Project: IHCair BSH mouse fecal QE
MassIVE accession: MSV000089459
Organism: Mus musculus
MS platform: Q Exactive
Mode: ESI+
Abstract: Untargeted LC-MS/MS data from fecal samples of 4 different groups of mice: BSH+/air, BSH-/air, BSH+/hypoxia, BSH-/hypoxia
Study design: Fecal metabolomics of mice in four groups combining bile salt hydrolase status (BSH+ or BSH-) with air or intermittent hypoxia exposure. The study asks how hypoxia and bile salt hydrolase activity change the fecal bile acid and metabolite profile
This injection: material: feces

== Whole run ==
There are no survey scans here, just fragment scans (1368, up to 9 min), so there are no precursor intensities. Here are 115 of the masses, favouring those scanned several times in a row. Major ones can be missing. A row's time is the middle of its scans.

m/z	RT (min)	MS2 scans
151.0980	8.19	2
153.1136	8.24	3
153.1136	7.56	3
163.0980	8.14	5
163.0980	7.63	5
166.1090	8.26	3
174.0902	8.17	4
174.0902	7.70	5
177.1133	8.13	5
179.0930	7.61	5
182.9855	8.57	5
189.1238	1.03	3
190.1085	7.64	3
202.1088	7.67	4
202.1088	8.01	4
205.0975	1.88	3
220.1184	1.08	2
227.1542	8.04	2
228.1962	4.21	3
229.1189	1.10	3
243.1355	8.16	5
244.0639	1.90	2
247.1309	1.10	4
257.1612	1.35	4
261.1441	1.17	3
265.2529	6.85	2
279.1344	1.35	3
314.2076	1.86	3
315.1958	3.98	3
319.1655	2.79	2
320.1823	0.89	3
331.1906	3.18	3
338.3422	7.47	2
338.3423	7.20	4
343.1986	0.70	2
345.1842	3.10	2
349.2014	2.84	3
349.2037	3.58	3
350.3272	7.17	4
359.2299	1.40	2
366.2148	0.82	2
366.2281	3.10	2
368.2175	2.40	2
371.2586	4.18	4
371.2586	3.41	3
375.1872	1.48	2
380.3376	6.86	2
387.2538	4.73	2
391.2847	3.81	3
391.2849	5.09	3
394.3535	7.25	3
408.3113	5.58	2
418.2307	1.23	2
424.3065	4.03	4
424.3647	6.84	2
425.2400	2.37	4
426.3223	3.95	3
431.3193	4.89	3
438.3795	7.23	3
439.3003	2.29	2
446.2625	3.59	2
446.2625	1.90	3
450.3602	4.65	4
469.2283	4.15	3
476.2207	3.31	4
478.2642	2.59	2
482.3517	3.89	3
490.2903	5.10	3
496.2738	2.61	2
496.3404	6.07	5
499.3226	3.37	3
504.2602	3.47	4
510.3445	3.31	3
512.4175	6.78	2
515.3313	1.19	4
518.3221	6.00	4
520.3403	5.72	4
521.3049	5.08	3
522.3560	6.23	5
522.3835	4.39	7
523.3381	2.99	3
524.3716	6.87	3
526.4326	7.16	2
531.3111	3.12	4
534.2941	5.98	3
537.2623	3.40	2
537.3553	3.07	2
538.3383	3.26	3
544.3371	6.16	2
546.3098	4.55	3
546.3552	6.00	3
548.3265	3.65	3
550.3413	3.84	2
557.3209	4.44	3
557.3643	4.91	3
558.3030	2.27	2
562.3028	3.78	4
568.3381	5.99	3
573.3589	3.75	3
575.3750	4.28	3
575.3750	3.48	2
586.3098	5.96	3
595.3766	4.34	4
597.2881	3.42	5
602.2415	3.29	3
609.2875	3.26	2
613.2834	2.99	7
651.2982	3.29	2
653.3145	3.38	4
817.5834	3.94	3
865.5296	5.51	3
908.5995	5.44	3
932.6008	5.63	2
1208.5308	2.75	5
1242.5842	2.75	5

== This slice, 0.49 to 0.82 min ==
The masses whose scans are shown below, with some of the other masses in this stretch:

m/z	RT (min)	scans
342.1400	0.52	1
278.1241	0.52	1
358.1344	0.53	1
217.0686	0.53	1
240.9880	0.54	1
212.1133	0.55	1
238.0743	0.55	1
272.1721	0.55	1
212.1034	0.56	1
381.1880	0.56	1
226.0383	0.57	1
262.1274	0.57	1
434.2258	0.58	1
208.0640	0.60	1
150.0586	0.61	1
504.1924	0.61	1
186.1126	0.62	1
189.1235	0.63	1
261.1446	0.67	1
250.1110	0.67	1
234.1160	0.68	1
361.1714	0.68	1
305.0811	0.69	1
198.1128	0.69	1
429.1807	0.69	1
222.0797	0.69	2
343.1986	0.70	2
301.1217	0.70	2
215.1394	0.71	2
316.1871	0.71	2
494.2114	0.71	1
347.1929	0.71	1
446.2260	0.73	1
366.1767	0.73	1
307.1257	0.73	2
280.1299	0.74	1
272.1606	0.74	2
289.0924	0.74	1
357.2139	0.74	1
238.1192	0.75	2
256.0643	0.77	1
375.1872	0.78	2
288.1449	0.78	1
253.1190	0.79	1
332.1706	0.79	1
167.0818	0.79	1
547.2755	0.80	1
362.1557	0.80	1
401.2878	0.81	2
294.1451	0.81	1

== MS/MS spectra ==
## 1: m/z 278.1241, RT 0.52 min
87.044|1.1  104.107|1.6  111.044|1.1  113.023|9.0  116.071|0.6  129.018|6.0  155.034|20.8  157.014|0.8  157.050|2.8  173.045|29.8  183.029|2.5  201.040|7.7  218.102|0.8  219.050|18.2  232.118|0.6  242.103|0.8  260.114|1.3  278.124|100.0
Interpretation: [M]+ of C11H20NO7; best candidate, uncertain: C[N+](C)(C)CCOC(=O)CC(O)(CC(=O)O)C(=O)O. Confidence 0.59. Class: Carboxylic acids and derivatives.
Peak formulas, by exact mass:
- 104.107 C5H14NO+ (C6H6O6 lost)
- 113.023 C5H5O3+ (C6H15NO4 lost)
- 129.018 C5H5O4+ (C6H15NO3 lost)
- 157.050 C7H9O4+ (C4H11NO3 lost)
- 173.045 C7H9O5+ (C4H11NO2 lost)
- 183.029 C8H7O5+
- 201.040 C8H9O6+
- 219.050 C8H11O7+ (C3H9N lost)
- 260.114 C11H18NO6+ (H2O lost)
- 278.124 C11H20NO7+ precursor
Possible structures for C11H20NO7 [M]+ (probability):
- C[N+](C)(C)CCOC(=O)CC(O)(CC(=O)O)C(=O)O: 0.59
- C[N+](C)(C)CCOC(=O)C(O)(CC(=O)O)CC(=O)O: 0.12
- C[N+](C)(C)CCOC(=O)CC(C(=O)O)C(O)C(=O)O: 0.06
- other: 0.23

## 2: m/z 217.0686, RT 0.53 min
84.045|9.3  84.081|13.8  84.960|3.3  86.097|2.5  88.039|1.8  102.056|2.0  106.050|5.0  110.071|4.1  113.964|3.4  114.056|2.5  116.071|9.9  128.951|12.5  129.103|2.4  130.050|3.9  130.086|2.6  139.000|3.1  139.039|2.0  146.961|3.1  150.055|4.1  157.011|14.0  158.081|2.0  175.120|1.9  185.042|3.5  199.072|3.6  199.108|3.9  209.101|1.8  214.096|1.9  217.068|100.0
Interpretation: Mass differences fit CH4O to 185.042. Low-mass fragments fit 114.056 C5H8NO2+, 110.071 C5H8N3+, 106.050 C3H8NO3+, 88.039 C3H6NO2+, 84.045 C4H6NO+.

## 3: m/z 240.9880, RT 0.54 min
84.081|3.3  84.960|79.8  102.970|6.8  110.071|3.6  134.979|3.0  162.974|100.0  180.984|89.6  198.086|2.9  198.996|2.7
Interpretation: Likely inorganic or metal-containing ion. Confidence 0.80.

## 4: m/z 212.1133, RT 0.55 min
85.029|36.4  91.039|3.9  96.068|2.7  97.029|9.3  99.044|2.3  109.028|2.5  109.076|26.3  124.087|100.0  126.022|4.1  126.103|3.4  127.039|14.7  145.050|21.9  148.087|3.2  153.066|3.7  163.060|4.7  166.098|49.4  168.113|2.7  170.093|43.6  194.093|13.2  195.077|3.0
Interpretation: Low-mass fragments fit 170.093 C7H12N3O2+, 166.098 C8H12N3O+, 124.087 C6H10N3+, 109.076 C6H9N2+.

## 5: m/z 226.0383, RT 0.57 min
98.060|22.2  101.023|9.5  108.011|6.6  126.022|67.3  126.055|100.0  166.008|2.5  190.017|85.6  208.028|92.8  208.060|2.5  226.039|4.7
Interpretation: [M+H]+ of C6H11NO6S, probably succinoyltaurine, O=C(O)CCC(=O)NCCS(=O)(=O)O. Confidence 0.78.
Peak formulas, by exact mass:
- 98.060 C5H8NO+ (CH4O5S lost)
- 101.023 C4H5O3+ from *C(=O)CCC(=O)O
- 108.011 C2H6NO2S+ (C4H6O4 lost)
- 126.022 C2H8NO3S+ (C4H4O3 lost)
- 126.055 C6H8NO2+
- 190.017 C6H8NO4S+ (2 H2O lost)
- 208.028 C6H10NO5S+ (H2O lost)
- 226.039 C6H12NO6S+ precursor
Possible structures for C6H11NO6S [M+H]+ (probability):
- succinoyltaurine, O=C(O)CCC(=O)NCCS(=O)(=O)O: 0.78
- other: 0.22

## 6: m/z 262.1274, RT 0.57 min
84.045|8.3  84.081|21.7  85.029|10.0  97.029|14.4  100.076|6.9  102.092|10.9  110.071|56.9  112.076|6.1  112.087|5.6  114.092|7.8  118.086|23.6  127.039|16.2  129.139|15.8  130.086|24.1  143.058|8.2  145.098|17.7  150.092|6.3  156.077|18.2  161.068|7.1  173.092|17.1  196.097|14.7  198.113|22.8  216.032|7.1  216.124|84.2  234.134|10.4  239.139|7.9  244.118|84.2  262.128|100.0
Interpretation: Best ion formula, uncertain: C11H20NO6+. Confidence 0.54. Class: Carboxylic acids and derivatives.
Peak formulas, by exact mass:
- 84.045 C4H6NO+ (C7H14O5 lost)
- 84.081 C5H10N+ (C6H10O6 lost)
- 85.029 C4H5O2+ (C7H15NO4 lost)
- 97.029 C5H5O2+ (C6H15NO4 lost)
- 100.076 C5H10NO+ (C6H10O5 lost)
- 102.092 C5H12NO+ (C6H8O5 lost)
- 114.092 C6H12NO+ (C5H8O5 lost)
- 118.086 C5H12NO2+ (C6H8O4 lost)
- 127.039 C6H7O3+ (C5H13NO3 lost)
- 130.086 C6H12NO2+ (C5H8O4 lost)
- 150.092 C9H12NO+
- 196.097 C10H14NO3+
- 198.113 C10H16NO3+ (CH2O2 + H2O lost)
- 216.124 C10H18NO4+ (CH2O2 lost)
- 234.134 C10H20NO5+ (CO lost)
- 244.118 C11H18NO5+ (H2O lost)
- 262.128 C11H20NO6+ precursor

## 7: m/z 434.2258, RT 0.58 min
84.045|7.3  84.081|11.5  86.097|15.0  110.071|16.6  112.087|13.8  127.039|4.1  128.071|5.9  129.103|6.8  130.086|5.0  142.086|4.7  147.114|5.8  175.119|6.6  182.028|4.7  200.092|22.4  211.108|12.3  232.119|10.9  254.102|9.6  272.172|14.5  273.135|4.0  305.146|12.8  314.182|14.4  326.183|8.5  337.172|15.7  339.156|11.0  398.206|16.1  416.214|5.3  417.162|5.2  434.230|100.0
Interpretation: Mass differences fit 2 H2O to 398.206, C6H10O5 to 272.172. Low-mass fragments fit 130.086 C6H12NO2+, 129.103 C6H13N2O+, 128.071 C6H10NO2+, 127.039 C6H7O3+, 112.087 C5H10N3+, 110.071 C5H8N3+, 86.097 C5H12N+, 84.081 C5H10N+, 84.045 C4H6NO+. Candidate ion formulas, none certain: C17H32N5O8+ 0.25.

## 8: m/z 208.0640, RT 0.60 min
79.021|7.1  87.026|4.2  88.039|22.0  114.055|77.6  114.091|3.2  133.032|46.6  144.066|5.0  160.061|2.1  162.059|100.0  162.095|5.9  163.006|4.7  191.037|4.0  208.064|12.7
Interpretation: [M+H]+ of C7H13NO4S, probably 2-(carboxymethylamino)-4-methylsulfanylbutanoic acid, CSCCC(NCC(=O)O)C(=O)O. Confidence 0.74. Class: Carboxylic acids and derivatives.
Peak formulas, by exact mass:
- 79.021 C2H7OS+ (C5H7NO3 lost)
- 87.026 C4H7S+ (C3H7NO4 lost)
- 88.039 C3H6NO2+ (C4H8O2S lost)
- 114.055 C5H8NO2+ (C2H6O2S lost)
- 133.032 C5H9O2S+ from *C(CCSC)C(=O)O
- 144.066 C6H10NO3+ (CH4OS lost)
- 162.059 C6H12NO2S+ (CH2O2 lost)
- 163.006 C5H7O4S+ (C2H7N lost)
- 208.064 C7H14NO4S+ precursor
Possible structures for C7H13NO4S [M+H]+ (probability):
- 2-(carboxymethylamino)-4-methylsulfanylbutanoic acid, CSCCC(NCC(=O)O)C(=O)O: 0.74
- other: 0.26

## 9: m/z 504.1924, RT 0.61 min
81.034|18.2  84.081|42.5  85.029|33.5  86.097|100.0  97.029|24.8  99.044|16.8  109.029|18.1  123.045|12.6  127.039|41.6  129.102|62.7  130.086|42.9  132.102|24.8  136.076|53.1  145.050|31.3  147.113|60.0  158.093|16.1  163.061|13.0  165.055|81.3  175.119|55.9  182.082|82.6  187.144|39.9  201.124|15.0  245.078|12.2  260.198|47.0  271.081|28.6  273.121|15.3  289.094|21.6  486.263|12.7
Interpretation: Ion formula C18H34NO15+; adduct and structure open. A better scan would help confirm this. Confidence 0.92.
Peak formulas, by exact mass:
- 81.034 C5H5O+
- 85.029 C4H5O2+
- 97.029 C5H5O2+
- 99.044 C5H7O2+
- 109.029 C6H5O2+
- 123.045 C7H7O2+
- 127.039 C6H7O3+
- 145.050 C6H9O4+
- 163.061 C6H11O5+
- 165.055 C9H9O3+
- 182.082 C9H12NO3+
- 271.081 C12H15O7+
- 273.121 C12H19NO6+•

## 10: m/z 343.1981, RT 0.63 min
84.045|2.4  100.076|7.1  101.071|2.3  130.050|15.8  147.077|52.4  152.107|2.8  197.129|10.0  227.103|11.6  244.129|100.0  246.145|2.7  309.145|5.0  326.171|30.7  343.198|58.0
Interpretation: [M+H]+ of C15H26N4O5; a weak lead is Val-Pro-Gln, CC(C)C(N)C(=O)N1CCCC1C(=O)NC(CCC(N)=O)C(=O)O or something close to it. Confidence 0.56.
Peak formulas, by exact mass:
- 100.076 C5H10NO+
- 130.050 C5H8NO3+
- 147.077 C5H11N2O3+ (C10H16N2O2 lost)
- 197.129 C10H17N2O2+ (C5H10N2O3 lost)
- 227.103 C10H15N2O4+ (C5H12N2O lost)
- 244.129 C10H18N3O4+ (C5H9NO lost)
- 326.171 C15H24N3O5+ (NH3 lost)
- 343.198 C15H27N4O5+ precursor

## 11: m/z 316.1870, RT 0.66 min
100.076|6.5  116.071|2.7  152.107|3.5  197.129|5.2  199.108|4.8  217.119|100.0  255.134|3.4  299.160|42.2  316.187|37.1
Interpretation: [M+H]+ of C14H25N3O5; a weak lead is Val-Pro-Thr, CC(C)C(N)C(=O)N1CCCC1C(=O)NC(C(=O)O)C(C)O or something close to it. Confidence 0.50. Class: Carboxylic acids and derivatives.
Peak formulas, by exact mass:
- 100.076 C5H10NO+
- 197.129 C10H17N2O2+ (C4H9NO3 lost)
- 199.108 C9H15N2O3+ (C5H11NO2 lost)
- 217.119 C9H17N2O4+ (C5H9NO lost)
- 299.160 C14H23N2O5+ (NH3 lost)
- 316.187 C14H26N3O5+ precursor

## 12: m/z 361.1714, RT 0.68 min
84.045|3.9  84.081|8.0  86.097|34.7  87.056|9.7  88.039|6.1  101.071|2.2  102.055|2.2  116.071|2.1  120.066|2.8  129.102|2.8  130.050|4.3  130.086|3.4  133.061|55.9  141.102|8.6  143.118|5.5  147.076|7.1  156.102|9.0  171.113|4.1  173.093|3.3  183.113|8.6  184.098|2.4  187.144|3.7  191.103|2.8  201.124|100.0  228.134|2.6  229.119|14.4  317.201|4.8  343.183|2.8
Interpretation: Ion C14H25N4O7+, likely [M+H]+ of C14H24N4O7; structure open. Confidence 0.97. Class: Polypeptides.
Peak formulas, by exact mass:
- 84.081 C5H10N+
- 86.097 C5H12N+
- 87.056 C3H7N2O+
- 88.039 C3H6NO2+
- 130.050 C5H8NO3+
- 133.061 C4H9N2O3+
- 141.102 C7H13N2O+
- 143.118 C7H15N2O+
- 147.076 C5H11N2O3+
- 156.102 C8H14NO2+
- 171.113 C8H15N2O2+ (C6H10N2O5 lost)
- 183.113 C9H15N2O2+ (C5H10N2O5 lost)
- 201.124 C9H17N2O3+ (C5H8N2O4 lost)
- 229.119 C10H17N2O4+ (C4H8N2O3 lost)
Possible structures for C14H24N4O7 [M+H]+ (probability):
- Asp-Leu-Asn, CC(C)CC(NC(=O)C(N)CC(=O)O)C(=O)NC(CC(N)=O)C(=O)O: 0.15
- other: 0.85

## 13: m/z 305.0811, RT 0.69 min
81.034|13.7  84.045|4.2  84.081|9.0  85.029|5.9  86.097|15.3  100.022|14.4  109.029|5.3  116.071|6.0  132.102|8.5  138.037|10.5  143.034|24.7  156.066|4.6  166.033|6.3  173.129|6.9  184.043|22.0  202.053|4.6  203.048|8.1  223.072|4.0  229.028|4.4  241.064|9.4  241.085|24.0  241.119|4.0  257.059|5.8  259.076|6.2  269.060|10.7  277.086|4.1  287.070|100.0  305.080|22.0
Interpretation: Mass differences fit H2O to 287.070, 2 H2O to 269.060. Low-mass fragments fit 116.071 C5H10NO2+, 109.029 C6H5O2+, 86.097 C5H12N+, 85.029 C4H5O2+, 84.081 C5H10N+, 81.034 C5H5O+. Candidate ion formulas, none certain: C11H17N2O6S+ 0.43.

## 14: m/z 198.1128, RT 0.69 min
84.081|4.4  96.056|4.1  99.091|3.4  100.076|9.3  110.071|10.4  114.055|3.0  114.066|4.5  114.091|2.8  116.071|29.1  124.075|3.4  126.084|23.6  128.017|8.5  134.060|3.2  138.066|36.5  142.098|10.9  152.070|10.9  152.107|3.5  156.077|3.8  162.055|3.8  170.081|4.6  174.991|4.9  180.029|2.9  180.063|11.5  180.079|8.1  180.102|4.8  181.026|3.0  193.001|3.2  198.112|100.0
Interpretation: Ion formula C10H16NO3+; adduct and structure open. A better scan would help confirm this.

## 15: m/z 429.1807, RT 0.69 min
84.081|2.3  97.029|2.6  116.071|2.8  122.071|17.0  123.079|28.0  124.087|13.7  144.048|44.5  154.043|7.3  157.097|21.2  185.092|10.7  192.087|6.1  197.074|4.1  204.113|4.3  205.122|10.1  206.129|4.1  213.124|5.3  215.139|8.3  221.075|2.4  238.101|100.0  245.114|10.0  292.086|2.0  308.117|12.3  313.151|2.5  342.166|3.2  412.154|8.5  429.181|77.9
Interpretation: Candidate ion formulas, none certain: C18H29N4O6S+ 0.70. Top candidate: [M+H]+ of C18H28N4O6S. Under C18H29N4O6S+: fragment formulas: 412.154 C18H26N3O6S+, 308.117 C12H22NO6S+, 245.114 C10H17N2O5+, 238.101 C11H16N3OS+, 215.139 C10H19N2O3+, 213.124 C10H17N2O3+, 206.129 C11H16N3O+, 204.113 C11H14N3O+, 197.074 C9H13N2OS+, 192.087 C7H14NO5+, 185.092 C8H13N2O3+, 157.097 C7H13N2O2+, 154.043 C6H8N3S+, 144.048 C6H10NOS+, 124.087 C6H10N3+, 122.071 C6H8N3+.

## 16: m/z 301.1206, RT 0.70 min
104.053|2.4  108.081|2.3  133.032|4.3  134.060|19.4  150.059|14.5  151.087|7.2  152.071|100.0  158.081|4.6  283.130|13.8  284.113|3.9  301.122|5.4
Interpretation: [M+H]+ of C13H20N2O4S; best candidate, uncertain: CSCCC(NCc1c(CO)cnc(C)c1O)C(=O)O. Confidence 0.70.
Peak formulas, by exact mass:
- 133.032 C5H9O2S+ (C8H12N2O2 lost)
- 134.060 C8H8NO+ (C5H13NO3S lost)
- 150.059 C5H12NO2S+ (C8H9NO2 lost)
- 151.087 C8H11N2O+ (C5H10O3S lost)
- 152.071 C8H10NO2+ (C5H11NO2S lost)
- 158.081 C7H12NO3+ (C6H9NOS lost)
- 301.122 C13H21N2O4S+ precursor
Possible structures for C13H20N2O4S [M+H]+ (probability):
- CSCCC(NCc1c(CO)cnc(C)c1O)C(=O)O: 0.70
- other: 0.30

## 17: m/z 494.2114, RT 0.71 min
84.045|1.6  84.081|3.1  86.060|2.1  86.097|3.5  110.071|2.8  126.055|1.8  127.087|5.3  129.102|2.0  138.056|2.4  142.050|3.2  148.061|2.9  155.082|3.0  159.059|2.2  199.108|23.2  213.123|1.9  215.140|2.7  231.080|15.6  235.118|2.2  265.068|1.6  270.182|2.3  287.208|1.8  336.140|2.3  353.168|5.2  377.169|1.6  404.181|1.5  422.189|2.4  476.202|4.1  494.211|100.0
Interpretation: Mass differences fit H2O to 476.202. Candidate ion formulas, none certain: C27H32N3O4S+ 0.72; C23H32N3O9+ 0.27. Top candidate: [M+H]+ of C27H31N3O4S. Under C27H32N3O4S+: assigned product ions: 476.202 C27H30N3O3S+, 422.189 C24H28N3O2S+, 377.169 C23H25N2OS+, 353.168 C21H25N2OS+, 336.140 C24H18NO+, 270.182 C13H24N3O3+, 265.068 C17H13OS+, 215.140 C10H19N2O3+, 213.123 C10H17N2O3+, 199.108 C9H15N2O3+, 159.059 C6H11N2OS+, 155.082 C7H11N2O2+, 148.061 C5H10NO4+, 142.050 C6H8NO3+, 138.056 C7H8NO2+, 129.102 C6H13N2O+, 127.087 C6H11N2O+, 126.055 C6H8NO2+, 110.071 C5H8N3+, 86.097 C5H12N+, 86.060 C4H8NO+, 84.081 C5H10N+, 84.045 C4H6NO+.

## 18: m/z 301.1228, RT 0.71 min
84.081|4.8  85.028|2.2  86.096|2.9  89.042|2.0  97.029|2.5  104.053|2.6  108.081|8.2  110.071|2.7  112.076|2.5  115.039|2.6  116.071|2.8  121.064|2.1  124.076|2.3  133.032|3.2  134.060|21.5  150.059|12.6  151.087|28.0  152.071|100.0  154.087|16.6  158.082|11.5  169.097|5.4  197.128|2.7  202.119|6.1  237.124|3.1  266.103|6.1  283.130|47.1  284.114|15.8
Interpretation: [M+H]+ of C13H20N2O4S; best candidate, uncertain: CSCCC(NCc1c(CO)cnc(C)c1O)C(=O)O. Confidence 0.65.
Peak formulas, by exact mass:
- 84.081 C5H10N+
- 108.081 C7H10N+ (C6H11NO4S lost)
- 134.060 C8H8NO+ (C5H13NO3S lost)
- 150.059 C5H12NO2S+ (C8H9NO2 lost)
- 151.087 C8H11N2O+ (C5H10O3S lost)
- 152.071 C8H10NO2+ (C5H11NO2S lost)
- 154.087 C8H12NO2+ (C5H9NO2S lost)
- 158.082 C7H12NO3+ (C6H9NOS lost)
- 169.097 C8H13N2O2+ (C5H8O2S lost)
Possible structures for C13H20N2O4S [M+H]+ (probability):
- CSCCC(NCc1c(CO)cnc(C)c1O)C(=O)O: 0.65
- other: 0.35

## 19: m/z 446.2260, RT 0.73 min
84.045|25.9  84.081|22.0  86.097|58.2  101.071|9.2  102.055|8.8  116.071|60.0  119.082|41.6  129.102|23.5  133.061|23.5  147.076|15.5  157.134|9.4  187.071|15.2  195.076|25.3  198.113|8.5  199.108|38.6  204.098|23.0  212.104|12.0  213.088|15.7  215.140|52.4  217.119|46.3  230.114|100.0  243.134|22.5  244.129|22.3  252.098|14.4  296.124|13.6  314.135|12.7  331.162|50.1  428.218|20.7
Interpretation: Best ion formula, uncertain: C18H32N5O8+. Confidence 0.52.
Peak formulas, by exact mass:
- 84.045 C4H6NO+
- 84.081 C5H10N+
- 86.097 C5H12N+
- 101.071 C4H9N2O+
- 102.055 C4H8NO2+
- 116.071 C5H10NO2+
- 119.082 C4H11N2O2+
- 129.102 C6H13N2O+
- 133.061 C4H9N2O3+
- 147.076 C5H11N2O3+
- 157.134 C8H17N2O+
- 187.071 C7H11N2O4+
- 195.076 C9H11N2O3+
- 198.113 C10H16NO3+
- 199.108 C9H15N2O3+
- 204.098 C7H14N3O4+
- 212.104 C9H14N3O3+
- 213.088 C9H13N2O4+
- 215.140 C10H19N2O3+
- 217.119 C9H17N2O4+
- 230.114 C9H16N3O4+
- 243.134 C11H19N2O4+
- 244.129 C10H18N3O4+
- 252.098 C11H14N3O4+ (C7H18N2O4 lost)
- 296.124 C13H18N3O5+ (C5H14N2O3 lost)
- 314.135 C13H20N3O6+ (C5H12N2O2 lost)
- 331.162 C13H23N4O6+ (C5H9NO2 lost)

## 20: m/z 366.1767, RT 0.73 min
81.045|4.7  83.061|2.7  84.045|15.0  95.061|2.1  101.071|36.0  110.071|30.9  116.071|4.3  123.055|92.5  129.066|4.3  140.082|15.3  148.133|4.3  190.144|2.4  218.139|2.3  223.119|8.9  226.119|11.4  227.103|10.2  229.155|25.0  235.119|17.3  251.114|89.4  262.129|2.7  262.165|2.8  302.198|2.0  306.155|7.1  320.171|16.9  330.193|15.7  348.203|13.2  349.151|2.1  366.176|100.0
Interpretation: Mass differences fit CH2O2 to 320.171. Low-mass fragments fit 140.082 C6H10N3O+, 123.055 C6H7N2O+, 110.071 C5H8N3+, 101.071 C4H9N2O+, 84.045 C4H6NO+, 81.045 C4H5N2+. Candidate ion formulas, none certain: C16H24N5O5+ 0.29.

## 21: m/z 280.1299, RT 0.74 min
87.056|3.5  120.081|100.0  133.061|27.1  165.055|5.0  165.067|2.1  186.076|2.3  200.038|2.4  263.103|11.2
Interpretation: [M+H]+ of C13H17N3O4; probably Phe-Asn, NC(=O)CC(NC(=O)C(N)Cc1ccccc1)C(=O)O or a near isomer. Confidence 0.71. Class: Carboxylic acids and derivatives.
Peak formulas, by exact mass:
- 120.081 C8H10N+ (C5H8N2O4 lost)
- 133.061 C4H9N2O3+ (C9H9NO lost)
- 165.055 C9H9O3+ (C4H9N3O lost)
- 263.103 C13H15N2O4+ (NH3 lost)

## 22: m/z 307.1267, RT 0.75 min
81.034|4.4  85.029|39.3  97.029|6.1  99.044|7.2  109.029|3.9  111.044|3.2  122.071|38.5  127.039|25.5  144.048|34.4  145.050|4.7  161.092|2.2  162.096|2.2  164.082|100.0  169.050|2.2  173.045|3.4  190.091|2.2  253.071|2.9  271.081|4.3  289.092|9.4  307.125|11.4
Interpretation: Ion formula C13H20N2NaO5+; adduct and structure open. Another ion of the same compound would help confirm this.

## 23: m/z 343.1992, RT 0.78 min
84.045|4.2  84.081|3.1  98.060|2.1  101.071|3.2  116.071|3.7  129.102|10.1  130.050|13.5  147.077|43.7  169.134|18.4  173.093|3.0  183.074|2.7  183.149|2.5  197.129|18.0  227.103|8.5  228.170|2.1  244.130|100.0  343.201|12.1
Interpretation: [M+H]+ of C15H26N4O5; a weak lead is Val-Pro-Gln, CC(C)C(N)C(=O)N1CCCC1C(=O)NC(CCC(N)=O)C(=O)O or something close to it. Confidence 0.55.
Peak formulas, by exact mass:
- 84.045 C4H6NO+
- 129.102 C6H13N2O+
- 130.050 C5H8NO3+
- 147.077 C5H11N2O3+ (C10H16N2O2 lost)
- 169.134 C9H17N2O+ (C6H10N2O4 lost)
- 197.129 C10H17N2O2+ (C5H10N2O3 lost)
- 227.103 C10H15N2O4+ (C5H12N2O lost)
- 244.130 C10H18N3O4+ (C5H9NO lost)
- 343.201 C15H27N4O5+ precursor

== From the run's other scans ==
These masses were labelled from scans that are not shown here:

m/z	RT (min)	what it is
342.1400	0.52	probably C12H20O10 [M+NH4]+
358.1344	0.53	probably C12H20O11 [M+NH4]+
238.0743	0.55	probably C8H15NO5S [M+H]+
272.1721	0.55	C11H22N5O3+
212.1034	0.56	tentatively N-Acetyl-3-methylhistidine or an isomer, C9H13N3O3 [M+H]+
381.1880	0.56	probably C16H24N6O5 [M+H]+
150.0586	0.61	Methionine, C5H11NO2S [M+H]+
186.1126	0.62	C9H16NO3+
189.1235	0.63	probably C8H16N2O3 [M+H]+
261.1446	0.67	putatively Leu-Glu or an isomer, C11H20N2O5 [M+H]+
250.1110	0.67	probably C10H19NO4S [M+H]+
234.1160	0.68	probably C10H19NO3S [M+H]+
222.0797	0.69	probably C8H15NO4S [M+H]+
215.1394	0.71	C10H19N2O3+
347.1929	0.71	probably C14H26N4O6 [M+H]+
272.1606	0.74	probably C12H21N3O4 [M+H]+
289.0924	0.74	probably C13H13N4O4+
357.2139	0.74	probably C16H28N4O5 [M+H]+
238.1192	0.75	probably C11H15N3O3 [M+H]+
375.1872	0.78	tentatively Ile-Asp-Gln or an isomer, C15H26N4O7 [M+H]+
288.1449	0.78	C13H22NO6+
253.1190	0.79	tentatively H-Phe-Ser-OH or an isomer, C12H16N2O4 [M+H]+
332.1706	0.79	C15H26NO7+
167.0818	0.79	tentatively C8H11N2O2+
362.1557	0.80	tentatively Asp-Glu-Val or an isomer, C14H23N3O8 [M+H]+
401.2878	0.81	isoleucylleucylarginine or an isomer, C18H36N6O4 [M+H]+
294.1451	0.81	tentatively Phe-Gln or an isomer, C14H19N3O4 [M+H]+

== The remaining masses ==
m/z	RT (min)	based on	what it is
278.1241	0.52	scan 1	tentatively C[N+](C)(C)CCOC(=O)CC(O)(CC(=O)O)C(=O)O, C11H20NO7 [M]+
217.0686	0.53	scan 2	unknown
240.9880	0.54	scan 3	probably an inorganic or metal-containing ion
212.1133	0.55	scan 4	unknown
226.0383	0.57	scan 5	likely succinoyltaurine, C6H11NO6S [M+H]+
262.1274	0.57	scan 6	tentatively C11H20NO6+
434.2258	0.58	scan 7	unknown
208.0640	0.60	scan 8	likely 2-(carboxymethylamino)-4-methylsulfanylbutanoic acid, C7H13NO4S [M+H]+
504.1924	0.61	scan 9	probably C18H34NO15+
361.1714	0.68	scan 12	probably C14H24N4O7 [M+H]+
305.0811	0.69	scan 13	unknown
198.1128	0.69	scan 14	probably C10H16NO3+
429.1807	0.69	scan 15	unknown
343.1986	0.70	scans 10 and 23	tentatively Val-Pro-Gln or an isomer, C15H26N4O5 [M+H]+
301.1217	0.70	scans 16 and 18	tentatively CSCCC(NCc1c(CO)cnc(C)c1O)C(=O)O, C13H20N2O4S [M+H]+
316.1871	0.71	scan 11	tentatively Val-Pro-Thr or an isomer, C14H25N3O5 [M+H]+
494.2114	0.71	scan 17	unknown
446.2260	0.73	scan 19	tentatively C18H32N5O8+
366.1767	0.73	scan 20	unknown
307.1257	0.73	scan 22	probably C13H20N2NaO5+
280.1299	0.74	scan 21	likely Phe-Asn or an isomer, C13H17N3O4 [M+H]+
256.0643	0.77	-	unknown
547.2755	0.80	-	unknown